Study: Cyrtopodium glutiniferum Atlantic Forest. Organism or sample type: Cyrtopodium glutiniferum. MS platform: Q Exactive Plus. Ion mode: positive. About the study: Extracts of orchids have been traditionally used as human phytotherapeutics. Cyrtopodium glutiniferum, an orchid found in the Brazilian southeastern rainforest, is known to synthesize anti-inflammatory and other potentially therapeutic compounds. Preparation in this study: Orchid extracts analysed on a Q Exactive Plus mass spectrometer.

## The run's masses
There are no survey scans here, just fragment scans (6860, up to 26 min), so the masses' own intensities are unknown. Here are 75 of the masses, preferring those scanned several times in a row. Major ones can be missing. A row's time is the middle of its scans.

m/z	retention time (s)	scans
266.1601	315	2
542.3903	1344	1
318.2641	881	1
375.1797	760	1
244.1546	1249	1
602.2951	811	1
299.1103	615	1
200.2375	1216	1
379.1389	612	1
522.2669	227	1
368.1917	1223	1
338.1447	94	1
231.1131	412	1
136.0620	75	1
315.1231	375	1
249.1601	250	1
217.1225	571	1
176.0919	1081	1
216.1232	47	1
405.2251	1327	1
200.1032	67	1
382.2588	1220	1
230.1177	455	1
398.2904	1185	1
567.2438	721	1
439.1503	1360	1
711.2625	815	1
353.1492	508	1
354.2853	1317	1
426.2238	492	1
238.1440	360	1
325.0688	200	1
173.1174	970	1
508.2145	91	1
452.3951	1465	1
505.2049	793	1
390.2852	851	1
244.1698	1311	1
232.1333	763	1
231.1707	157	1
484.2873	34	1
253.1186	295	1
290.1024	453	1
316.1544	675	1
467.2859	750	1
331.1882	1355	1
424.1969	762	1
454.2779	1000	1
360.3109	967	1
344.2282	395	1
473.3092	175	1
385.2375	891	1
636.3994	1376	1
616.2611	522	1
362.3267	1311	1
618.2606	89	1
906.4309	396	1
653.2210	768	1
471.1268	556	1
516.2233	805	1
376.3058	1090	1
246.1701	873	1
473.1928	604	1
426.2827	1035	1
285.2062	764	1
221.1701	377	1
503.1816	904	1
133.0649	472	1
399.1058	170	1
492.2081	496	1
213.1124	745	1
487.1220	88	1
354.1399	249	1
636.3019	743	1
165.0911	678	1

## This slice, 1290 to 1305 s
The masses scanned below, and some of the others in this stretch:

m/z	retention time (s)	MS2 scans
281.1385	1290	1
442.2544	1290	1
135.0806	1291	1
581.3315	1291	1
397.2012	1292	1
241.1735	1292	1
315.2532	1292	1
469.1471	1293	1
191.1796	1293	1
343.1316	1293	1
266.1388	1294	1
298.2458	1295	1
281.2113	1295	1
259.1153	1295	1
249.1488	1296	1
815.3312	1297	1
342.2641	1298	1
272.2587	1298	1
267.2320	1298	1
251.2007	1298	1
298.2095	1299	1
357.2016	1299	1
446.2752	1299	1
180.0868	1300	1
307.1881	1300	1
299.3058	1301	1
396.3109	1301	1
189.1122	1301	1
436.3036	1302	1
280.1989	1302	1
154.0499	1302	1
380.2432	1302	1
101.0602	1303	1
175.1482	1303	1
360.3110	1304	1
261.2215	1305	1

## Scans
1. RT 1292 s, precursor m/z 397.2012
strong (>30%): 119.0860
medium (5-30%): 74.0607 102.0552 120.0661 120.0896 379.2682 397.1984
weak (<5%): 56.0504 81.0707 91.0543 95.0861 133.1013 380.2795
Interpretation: Composition C24H29O5+; not identified further. A better scan would help confirm this.
Fragment ions: 397.1984 C24H29O5+ (precursor); 119.0860 C9H11+

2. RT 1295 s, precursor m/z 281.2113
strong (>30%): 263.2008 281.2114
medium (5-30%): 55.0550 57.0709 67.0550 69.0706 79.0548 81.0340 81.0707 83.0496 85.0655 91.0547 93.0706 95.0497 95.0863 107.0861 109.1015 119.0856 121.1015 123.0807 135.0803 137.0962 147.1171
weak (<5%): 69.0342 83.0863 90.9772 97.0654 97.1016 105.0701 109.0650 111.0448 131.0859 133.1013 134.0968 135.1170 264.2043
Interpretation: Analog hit: FA 18:3;O | [M+H]+ | delta -14.0157 | -CH2. 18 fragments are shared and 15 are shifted. Formula C17H28O3, [M+H]+. Most simply one CH2 fewer (demethylated form or lower homolog), position undetermined. The scaffold is a hypothesis.
Fragment ions: 281.2114 C17H29O3+ (precursor); 263.2008 C17H27O2+ (loss of H2O); 147.1171 C11H15+ (loss of C6H14O3); 137.0962 C9H13O+ (loss of C8H16O2); 135.1170 C10H15+ (loss of C7H14O3); 133.1013 C10H13+ (loss of C7H16O3); 131.0859 C10H11+; 123.0807 C8H11O+ (loss of C9H18O2); 121.1015 C9H13+ (loss of C8H16O3); 119.0856 C9H11+ (loss of C8H18O3); 109.1015 C8H13+ (loss of C9H16O3); 109.0650 C7H9O+ (loss of C10H20O2); 107.0861 C8H11+ (loss of C9H18O3); 105.0701 C8H9+ (loss of C9H20O3); 97.1016 C7H13+ (loss of C10H16O3); 97.0654 C6H9O+ (loss of C11H20O2); 95.0863 C7H11+ (loss of C10H18O3); 95.0497 C6H7O+ (loss of C11H22O2); 93.0706 C7H9+ (loss of C10H20O3); 91.0547 C7H7+ (loss of C10H22O3); 85.0655 C5H9O+ (loss of C12H20O2); 83.0863 C6H11+ (loss of C11H18O3); 83.0496 C5H7O+ (loss of C12H22O2); 81.0707 C6H9+; 81.0340 C5H5O+; 79.0548 C6H7+; 69.0706 C5H9+; 69.0342 C4H5O+; 67.0550 C5H7+; 57.0709 C4H9+; 55.0550 C4H7+

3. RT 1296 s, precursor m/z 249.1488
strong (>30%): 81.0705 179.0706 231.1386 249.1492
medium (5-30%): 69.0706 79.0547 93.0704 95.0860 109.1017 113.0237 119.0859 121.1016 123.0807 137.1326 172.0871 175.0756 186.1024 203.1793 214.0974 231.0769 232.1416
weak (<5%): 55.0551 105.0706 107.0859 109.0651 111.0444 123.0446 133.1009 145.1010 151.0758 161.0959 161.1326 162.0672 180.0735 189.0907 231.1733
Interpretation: Composition C15H21O3+; not identified further.
Fragment ions: 249.1492 C15H21O3+ (precursor); 231.1386 C15H19O2+ (loss of H2O); 179.0706 C10H11O3+ (loss of C5H10); 175.0756 C11H11O2+ (loss of C4H10O); 161.1326 C12H17+ (loss of C3H4O3); 161.0959 C11H13O+ (loss of C4H8O2); 151.0758 C9H11O2+ (loss of C6H10O); 145.1010 C11H13+ (loss of C4H8O3); 137.1326 C10H17+ (loss of C5H4O3); 133.1009 C10H13+ (loss of C5H8O3); 123.0807 C8H11O+ (loss of C7H10O2); 123.0446 C7H7O2+ (loss of C8H14O); 121.1016 C9H13+ (loss of C6H8O3); 119.0859 C9H11+ (loss of C6H10O3); 113.0237 C5H5O3+ (loss of C10H16); 111.0444 C6H7O2+ (loss of C9H14O); 109.1017 C8H13+ (loss of C7H8O3); 109.0651 C7H9O+ (loss of C8H12O2); 107.0859 C8H11+ (loss of C7H10O3); 105.0706 C8H9+ (loss of C7H12O3); 95.0860 C7H11+ (loss of C8H10O3); 93.0704 C7H9+ (loss of C8H12O3); 81.0705 C6H9+ (loss of C9H12O3); 79.0547 C6H7+ (loss of C9H14O3); 69.0706 C5H9+ (loss of C10H12O3); 55.0551 C4H7+ (loss of C11H14O3)

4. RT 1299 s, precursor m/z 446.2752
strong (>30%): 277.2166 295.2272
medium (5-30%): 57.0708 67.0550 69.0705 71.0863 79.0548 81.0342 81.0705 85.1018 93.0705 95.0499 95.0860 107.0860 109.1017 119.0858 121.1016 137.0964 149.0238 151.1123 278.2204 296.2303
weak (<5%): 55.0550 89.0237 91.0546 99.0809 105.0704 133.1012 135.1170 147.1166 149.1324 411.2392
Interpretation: C22H40NO8+; most likely C22H36O8 as [M+NH4]+. No structure assigned.
Fragment ions: 295.2272 C18H31O3+ (loss of C4H9NO5); 277.2166 C18H29O2+ (loss of C4H11NO6); 151.1123 C10H15O+; 149.1324 C11H17+; 149.0238 C8H5O3+; 137.0964 C9H13O+; 121.1016 C9H13+; 119.0858 C9H11+; 109.1017 C8H13+; 107.0860 C8H11+; 95.0860 C7H11+; 95.0499 C6H7O+; 93.0705 C7H9+; 85.1018 C6H13+; 81.0705 C6H9+; 81.0342 C5H5O+; 79.0548 C6H7+; 71.0863 C5H11+; 69.0705 C5H9+; 67.0550 C5H7+; 57.0708 C4H9+; 55.0550 C4H7+

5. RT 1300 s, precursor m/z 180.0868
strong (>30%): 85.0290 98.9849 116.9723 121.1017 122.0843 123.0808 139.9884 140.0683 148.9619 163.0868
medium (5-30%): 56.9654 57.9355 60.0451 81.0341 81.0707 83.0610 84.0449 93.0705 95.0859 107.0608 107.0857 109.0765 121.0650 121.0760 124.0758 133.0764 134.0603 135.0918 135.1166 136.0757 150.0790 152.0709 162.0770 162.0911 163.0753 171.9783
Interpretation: C6H14NO5+; most likely C6H13NO5 as [M+H]+. No structure assigned. Some main peaks are unassigned, so the spectrum may be mixed.

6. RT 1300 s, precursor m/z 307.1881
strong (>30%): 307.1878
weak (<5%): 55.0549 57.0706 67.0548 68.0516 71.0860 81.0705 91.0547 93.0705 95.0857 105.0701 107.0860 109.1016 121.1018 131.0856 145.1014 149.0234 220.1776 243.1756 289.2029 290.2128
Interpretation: Composition C16H28NaO4+; not identified further. Another ion of the same compound would help confirm this.
Fragment ions: 307.1878 C16H28NaO4+ (precursor); 145.1014 C11H13+; 131.0856 C10H11+; 121.1018 C9H13+ (loss of C7H15NaO4); 109.1016 C8H13+ (loss of C8H15NaO4); 107.0860 C8H11+; 105.0701 C8H9+; 95.0857 C7H11+; 93.0705 C7H9+; 91.0547 C7H7+; 81.0705 C6H9+; 71.0860 C5H11+; 67.0548 C5H7+; 57.0706 C4H9+; 55.0549 C4H7+

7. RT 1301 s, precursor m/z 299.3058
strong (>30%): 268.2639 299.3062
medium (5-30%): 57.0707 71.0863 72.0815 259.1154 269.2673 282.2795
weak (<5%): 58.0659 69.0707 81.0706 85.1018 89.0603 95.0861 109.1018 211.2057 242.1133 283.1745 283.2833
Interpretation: Tentatively N-[3-(methylamino)propyl]tetradecanamide, CCCCCCCCCCCCCC(=O)NCCCNC or a related isomer (C18H38N2O, [M+H]+).
Fragment ions: 299.3062 C18H39N2O+ (precursor); 282.2795 C18H36NO+ (loss of NH3); 268.2639 C17H34NO+ (loss of CH5N); 95.0861 C7H11+; 85.1018 C6H13+; 72.0815 C4H10N+; 71.0863 C5H11+; 57.0707 C4H9+

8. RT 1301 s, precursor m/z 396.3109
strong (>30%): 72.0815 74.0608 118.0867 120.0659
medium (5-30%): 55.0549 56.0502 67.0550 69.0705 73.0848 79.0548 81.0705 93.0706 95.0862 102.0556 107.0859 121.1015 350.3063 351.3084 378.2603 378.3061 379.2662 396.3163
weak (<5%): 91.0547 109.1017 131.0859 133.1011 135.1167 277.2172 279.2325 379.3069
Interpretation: Composition C23H42NO4+; not identified further. Class: Carboxylic acids and derivatives.
Fragment ions: 396.3163 C23H42NO4+ (precursor); 350.3063 C22H40NO2+ (loss of CH2O2); 279.2325 C18H31O2+ (loss of C5H11NO2); 135.1167 C10H15+; 133.1011 C10H13+; 121.1015 C9H13+; 120.0659 C4H10NO3+; 118.0867 C5H12NO2+; 109.1017 C8H13+; 107.0859 C8H11+; 102.0556 C4H8NO2+; 95.0862 C7H11+; 93.0706 C7H9+; 81.0705 C6H9+; 79.0548 C6H7+; 74.0608 C3H8NO+; 72.0815 C4H10N+; 69.0705 C5H9+; 67.0550 C5H7+; 56.0502 C3H6N+; 55.0549 C4H7+

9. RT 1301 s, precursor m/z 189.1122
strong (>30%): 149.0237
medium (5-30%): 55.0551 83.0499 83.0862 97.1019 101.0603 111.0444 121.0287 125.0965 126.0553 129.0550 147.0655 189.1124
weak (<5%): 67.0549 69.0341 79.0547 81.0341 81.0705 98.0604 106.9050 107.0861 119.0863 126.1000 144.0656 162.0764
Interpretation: C9H17O4+; most likely C9H16O4 as [M+H]+. No structure assigned.
Fragment ions: 189.1124 C9H17O4+ (precursor); 147.0655 C6H11O4+ (loss of C3H6); 129.0550 C6H9O3+ (loss of C3H8O); 125.0965 C8H13O+ (loss of CH2O2 + H2O); 111.0444 C6H7O2+; 107.0861 C8H11+; 101.0603 C5H9O2+ (loss of C4H8O2); 97.1019 C7H13+ (loss of C2H4O4); 83.0862 C6H11+ (loss of C3H6O4); 83.0499 C5H7O+ (loss of C4H10O3); 55.0551 C4H7+ (loss of C5H10O4)

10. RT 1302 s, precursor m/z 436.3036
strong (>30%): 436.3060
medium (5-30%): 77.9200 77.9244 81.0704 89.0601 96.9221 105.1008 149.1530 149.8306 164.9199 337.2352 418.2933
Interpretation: Ion formula probably C23H43NNaO5+.

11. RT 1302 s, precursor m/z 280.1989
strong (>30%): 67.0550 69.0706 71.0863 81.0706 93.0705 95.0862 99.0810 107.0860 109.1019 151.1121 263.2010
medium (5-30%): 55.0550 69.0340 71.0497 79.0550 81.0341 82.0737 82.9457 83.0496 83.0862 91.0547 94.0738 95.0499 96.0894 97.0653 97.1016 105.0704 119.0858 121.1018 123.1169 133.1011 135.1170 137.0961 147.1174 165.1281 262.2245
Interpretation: Ion formula probably C17H27O3+. The selected precursor is its M+1 isotope peak.

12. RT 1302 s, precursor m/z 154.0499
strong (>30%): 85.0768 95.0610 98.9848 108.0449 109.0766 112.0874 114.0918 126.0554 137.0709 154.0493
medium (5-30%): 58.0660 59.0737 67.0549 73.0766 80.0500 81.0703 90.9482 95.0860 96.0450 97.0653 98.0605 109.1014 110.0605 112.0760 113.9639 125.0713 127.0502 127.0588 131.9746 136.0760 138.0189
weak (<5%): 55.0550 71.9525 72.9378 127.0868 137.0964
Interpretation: C7H8NO3+; most likely C7H7NO3 as [M+H]+. No structure assigned. Some main peaks are unassigned, so the spectrum may be mixed.

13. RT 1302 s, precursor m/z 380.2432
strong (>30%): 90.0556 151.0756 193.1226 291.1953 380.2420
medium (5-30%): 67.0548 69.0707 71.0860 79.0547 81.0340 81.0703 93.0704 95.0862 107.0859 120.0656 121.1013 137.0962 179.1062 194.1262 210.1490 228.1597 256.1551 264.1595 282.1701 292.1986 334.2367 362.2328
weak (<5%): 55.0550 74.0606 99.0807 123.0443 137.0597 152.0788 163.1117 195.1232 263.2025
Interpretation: Precursor loses H2O to 362.2328. By mass alone: 137.0962 C9H13O+, 121.1013 C9H13+, 120.0656 C4H10NO3+, 107.0859 C8H11+, 95.0862 C7H11+, 93.0704 C7H9+, 90.0556 C3H8NO2+, 81.0703 C6H9+, 81.0340 C5H5O+, 79.0547 C6H7+, 71.0860 C5H11+, 67.0548 C5H7+. No confident formula. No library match.

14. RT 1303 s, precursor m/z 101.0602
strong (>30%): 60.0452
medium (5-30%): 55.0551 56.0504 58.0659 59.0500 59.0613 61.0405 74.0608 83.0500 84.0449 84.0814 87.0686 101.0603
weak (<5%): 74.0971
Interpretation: Ion formula probably C5H9O2+. Some main peaks are unassigned, so the spectrum may be mixed.

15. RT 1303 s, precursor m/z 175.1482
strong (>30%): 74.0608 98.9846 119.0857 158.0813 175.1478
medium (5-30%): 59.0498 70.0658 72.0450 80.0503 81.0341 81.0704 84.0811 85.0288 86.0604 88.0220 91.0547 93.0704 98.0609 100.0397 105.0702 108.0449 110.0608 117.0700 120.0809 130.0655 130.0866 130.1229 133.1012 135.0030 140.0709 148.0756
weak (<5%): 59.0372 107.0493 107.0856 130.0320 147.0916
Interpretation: Ion formula probably C13H19+. Some main peaks are unassigned, so the spectrum may be mixed.

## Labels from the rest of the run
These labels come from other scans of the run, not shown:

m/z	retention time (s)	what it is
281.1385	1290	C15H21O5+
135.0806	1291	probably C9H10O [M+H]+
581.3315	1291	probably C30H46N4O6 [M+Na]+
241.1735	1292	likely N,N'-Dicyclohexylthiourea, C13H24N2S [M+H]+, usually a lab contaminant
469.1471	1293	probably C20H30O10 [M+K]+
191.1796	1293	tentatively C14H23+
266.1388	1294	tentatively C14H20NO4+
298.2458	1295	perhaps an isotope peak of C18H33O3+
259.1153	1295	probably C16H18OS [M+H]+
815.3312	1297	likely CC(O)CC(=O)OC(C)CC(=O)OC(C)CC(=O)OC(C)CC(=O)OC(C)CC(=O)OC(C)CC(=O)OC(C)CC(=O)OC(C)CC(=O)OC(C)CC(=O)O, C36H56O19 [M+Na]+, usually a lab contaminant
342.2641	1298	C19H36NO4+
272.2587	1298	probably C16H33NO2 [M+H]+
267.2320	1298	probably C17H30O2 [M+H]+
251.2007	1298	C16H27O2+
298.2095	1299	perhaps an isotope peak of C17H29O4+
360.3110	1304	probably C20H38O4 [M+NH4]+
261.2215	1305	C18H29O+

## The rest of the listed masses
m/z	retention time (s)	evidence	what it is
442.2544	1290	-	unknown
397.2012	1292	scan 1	probably C24H29O5+
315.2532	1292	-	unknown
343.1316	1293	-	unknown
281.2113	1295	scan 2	probably C17H28O3 [M+H]+
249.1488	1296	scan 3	C15H21O3+
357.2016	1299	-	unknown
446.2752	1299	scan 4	probably C22H36O8 [M+NH4]+
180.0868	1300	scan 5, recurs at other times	probably C6H13NO5 [M+H]+ (the spectrum may be mixed) (perhaps background, or a peak's tail)
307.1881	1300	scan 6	probably C16H28NaO4+
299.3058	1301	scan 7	tentatively N-[3-(methylamino)propyl]tetradecanamide or an isomer, C18H38N2O [M+H]+, usually a lab contaminant
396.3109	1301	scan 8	C23H42NO4+
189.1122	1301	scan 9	probably C9H16O4 [M+H]+
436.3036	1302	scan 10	tentatively C23H43NNaO5+
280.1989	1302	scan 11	perhaps an isotope peak of C17H27O3+
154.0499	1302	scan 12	probably C7H7NO3 [M+H]+ (the spectrum may be mixed)
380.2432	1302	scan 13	unknown
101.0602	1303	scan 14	tentatively C5H9O2+ (the spectrum may be mixed)
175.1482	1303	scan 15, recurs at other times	tentatively C13H19+ (the spectrum may be mixed) (perhaps background, or a peak's tail)